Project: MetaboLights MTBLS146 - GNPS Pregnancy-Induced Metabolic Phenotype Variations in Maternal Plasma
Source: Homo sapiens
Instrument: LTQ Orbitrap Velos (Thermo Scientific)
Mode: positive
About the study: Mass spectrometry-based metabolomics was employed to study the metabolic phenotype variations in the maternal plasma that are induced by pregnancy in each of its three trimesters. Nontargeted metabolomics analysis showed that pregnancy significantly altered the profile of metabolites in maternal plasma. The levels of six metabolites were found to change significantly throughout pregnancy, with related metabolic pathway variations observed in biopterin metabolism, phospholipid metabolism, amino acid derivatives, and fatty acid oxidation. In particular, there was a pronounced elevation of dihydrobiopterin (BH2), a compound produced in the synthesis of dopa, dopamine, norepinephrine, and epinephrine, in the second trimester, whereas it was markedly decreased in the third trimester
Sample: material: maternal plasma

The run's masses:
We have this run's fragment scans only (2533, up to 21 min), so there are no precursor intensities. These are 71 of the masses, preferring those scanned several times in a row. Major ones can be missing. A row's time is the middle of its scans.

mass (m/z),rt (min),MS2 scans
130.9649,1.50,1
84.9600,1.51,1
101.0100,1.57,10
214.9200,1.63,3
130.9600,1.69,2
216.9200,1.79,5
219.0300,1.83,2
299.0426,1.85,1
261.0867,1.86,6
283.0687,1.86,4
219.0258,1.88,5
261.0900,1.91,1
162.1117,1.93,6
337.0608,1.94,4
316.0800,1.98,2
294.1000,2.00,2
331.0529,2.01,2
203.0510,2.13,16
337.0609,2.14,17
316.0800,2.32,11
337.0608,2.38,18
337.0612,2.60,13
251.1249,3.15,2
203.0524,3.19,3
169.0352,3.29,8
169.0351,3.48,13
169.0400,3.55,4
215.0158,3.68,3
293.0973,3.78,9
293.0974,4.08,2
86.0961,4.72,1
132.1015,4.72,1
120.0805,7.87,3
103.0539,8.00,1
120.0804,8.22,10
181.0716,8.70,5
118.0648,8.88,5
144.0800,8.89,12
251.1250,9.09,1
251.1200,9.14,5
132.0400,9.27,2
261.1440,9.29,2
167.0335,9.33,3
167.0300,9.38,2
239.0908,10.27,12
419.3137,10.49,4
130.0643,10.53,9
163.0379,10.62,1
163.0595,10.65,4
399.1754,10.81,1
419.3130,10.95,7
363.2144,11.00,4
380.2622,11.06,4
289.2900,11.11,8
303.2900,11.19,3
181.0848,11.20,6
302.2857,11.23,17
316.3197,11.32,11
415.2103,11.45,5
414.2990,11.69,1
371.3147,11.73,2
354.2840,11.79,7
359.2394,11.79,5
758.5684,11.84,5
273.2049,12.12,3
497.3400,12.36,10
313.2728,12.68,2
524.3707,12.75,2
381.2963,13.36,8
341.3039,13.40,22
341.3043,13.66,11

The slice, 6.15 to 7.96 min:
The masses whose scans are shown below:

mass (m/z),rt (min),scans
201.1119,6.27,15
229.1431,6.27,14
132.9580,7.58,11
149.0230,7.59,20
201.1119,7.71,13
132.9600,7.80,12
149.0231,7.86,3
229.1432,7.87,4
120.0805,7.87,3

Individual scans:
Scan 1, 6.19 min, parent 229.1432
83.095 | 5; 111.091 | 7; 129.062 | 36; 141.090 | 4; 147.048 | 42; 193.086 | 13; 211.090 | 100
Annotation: Ion formula probably C12H21O4+. This scan alone may not settle the call. Some main peaks are unassigned, so the spectrum may be mixed.

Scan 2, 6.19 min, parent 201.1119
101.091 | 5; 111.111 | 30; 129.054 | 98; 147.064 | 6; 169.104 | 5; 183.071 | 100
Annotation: Ion formula probably C10H17O4+. This scan alone may not settle the call. Some main peaks are unassigned, so the spectrum may be mixed.

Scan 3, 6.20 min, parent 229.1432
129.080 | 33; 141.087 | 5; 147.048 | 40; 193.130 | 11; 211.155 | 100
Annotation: Composition C12H21O4+; not identified further. This scan alone may not settle the call. Some main peaks are unassigned, so the spectrum may be mixed.

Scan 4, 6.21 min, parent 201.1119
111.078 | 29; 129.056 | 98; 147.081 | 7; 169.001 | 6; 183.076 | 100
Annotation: Ion formula probably C10H17O4+. This scan alone may not settle the call. Some main peaks are unassigned, so the spectrum may be mixed.

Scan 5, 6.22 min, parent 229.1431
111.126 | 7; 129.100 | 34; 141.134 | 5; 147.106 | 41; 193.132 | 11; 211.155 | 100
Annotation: Ion formula probably C12H21O4+. This scan alone may not settle the call. Some main peaks are unassigned, so the spectrum may be mixed.

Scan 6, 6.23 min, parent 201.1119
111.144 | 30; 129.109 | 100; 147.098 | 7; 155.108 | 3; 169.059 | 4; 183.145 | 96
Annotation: Ion formula probably C10H17O4+. This scan alone may not settle the call. Some main peaks are unassigned, so the spectrum may be mixed.

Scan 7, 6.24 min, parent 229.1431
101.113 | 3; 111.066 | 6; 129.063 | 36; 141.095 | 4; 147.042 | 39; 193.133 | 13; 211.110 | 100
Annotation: Ion formula probably C12H21O4+. This scan alone may not settle the call. Some main peaks are unassigned, so the spectrum may be mixed.

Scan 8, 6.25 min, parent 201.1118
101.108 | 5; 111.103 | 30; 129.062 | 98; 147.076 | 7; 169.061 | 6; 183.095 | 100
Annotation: Ion formula probably C10H17O4+. This scan alone may not settle the call. Some main peaks are unassigned, so the spectrum may be mixed.

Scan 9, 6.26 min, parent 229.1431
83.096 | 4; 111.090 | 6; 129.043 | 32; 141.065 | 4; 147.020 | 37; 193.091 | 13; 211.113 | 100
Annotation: Composition C12H21O4+; not identified further. This scan alone may not settle the call. Some main peaks are unassigned, so the spectrum may be mixed.

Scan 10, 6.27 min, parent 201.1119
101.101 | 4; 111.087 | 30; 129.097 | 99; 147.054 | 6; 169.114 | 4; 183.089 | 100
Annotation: Ion formula probably C10H17O4+. This scan alone may not settle the call. Some main peaks are unassigned, so the spectrum may be mixed.

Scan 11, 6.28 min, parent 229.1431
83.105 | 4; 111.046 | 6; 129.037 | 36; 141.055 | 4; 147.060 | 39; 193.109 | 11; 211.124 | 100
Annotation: Composition C12H21O4+; not identified further. This scan alone may not settle the call. Some main peaks are unassigned, so the spectrum may be mixed.

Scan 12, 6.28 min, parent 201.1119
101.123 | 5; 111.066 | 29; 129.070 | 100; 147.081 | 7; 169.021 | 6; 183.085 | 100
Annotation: Ion formula probably C10H17O4+. This scan alone may not settle the call.

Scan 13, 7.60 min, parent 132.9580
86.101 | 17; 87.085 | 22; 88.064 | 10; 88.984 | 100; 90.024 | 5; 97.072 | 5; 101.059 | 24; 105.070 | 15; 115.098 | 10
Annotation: Reads as inorganic or metal-containing ion. This scan alone may not settle the call. Confidence 0.72.

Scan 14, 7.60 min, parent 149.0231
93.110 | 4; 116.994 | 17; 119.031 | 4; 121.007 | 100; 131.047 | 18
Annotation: Ion formula probably C8H5O3+. This scan alone may not settle the call. Some main peaks are unassigned, so the spectrum may be mixed.

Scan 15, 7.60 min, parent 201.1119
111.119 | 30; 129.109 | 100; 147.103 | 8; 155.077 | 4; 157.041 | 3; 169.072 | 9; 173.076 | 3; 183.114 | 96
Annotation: Ion formula probably C10H17O4+. This scan alone may not settle the call. Some main peaks are unassigned, so the spectrum may be mixed.

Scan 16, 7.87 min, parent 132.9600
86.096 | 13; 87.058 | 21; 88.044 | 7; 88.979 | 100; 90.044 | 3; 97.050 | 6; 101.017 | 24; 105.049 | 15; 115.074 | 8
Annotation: Reads as inorganic or metal-containing ion. This scan alone may not settle the call. Confidence 0.78.

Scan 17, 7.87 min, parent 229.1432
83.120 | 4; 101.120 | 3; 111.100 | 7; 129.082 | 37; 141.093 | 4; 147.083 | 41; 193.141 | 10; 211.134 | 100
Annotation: Ion C12H21O4+, likely [M+H]+ of C12H20O4; structure open. Confidence 0.71.
Peak assignments: m/z 211.134 C12H19O3+ (H2O lost)

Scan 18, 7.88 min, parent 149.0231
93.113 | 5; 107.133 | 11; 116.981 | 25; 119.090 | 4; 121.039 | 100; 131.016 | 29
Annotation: Ion formula probably C8H5O3+. This scan alone may not settle the call. Some main peaks are unassigned, so the spectrum may be mixed.

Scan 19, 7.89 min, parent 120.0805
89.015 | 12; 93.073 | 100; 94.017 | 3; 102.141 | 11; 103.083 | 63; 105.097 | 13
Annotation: Composition C8H10N+; not identified further. This scan alone may not settle the call. Some main peaks are unassigned, so the spectrum may be mixed.

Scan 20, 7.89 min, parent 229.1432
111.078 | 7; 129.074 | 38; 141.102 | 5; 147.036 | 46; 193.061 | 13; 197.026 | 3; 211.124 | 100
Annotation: Composition C12H21O4+; not identified further. This scan alone may not settle the call. Some main peaks are unassigned, so the spectrum may be mixed.

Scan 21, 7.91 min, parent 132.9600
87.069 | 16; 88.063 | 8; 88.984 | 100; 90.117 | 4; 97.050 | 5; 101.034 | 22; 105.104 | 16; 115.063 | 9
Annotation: Reads as inorganic or metal-containing ion. This scan alone may not settle the call. Confidence 0.78.

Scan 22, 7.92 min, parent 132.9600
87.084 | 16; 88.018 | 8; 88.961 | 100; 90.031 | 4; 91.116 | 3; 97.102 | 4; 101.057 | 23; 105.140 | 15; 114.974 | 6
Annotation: Reads as inorganic or metal-containing ion. This scan alone may not settle the call. Confidence 0.78.

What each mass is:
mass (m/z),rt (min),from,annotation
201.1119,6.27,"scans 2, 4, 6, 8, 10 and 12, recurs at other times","tentatively C10H17O4+ (the spectrum may be mixed) (perhaps background, or a peak's tail)"
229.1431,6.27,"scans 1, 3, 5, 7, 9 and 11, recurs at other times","tentatively C12H21O4+ (the spectrum may be mixed) (perhaps background, or a peak's tail)"
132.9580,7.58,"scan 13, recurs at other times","probably an inorganic or metal-containing ion (perhaps background, or a peak's tail)"
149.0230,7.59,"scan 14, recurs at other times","tentatively C8H5O3+ (the spectrum may be mixed) (perhaps background, or a peak's tail)"
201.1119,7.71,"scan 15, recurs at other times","tentatively C10H17O4+ (the spectrum may be mixed) (perhaps background, or a peak's tail)"
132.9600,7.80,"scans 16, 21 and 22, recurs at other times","probably an inorganic or metal-containing ion (perhaps background, or a peak's tail)"
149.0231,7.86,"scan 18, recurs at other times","tentatively C8H5O3+ (the spectrum may be mixed) (perhaps background, or a peak's tail)"
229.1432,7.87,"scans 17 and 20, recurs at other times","probably C12H20O4 [M+H]+ (perhaps background, or a peak's tail)"
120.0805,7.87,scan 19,probably C8H10N+ (the spectrum may be mixed)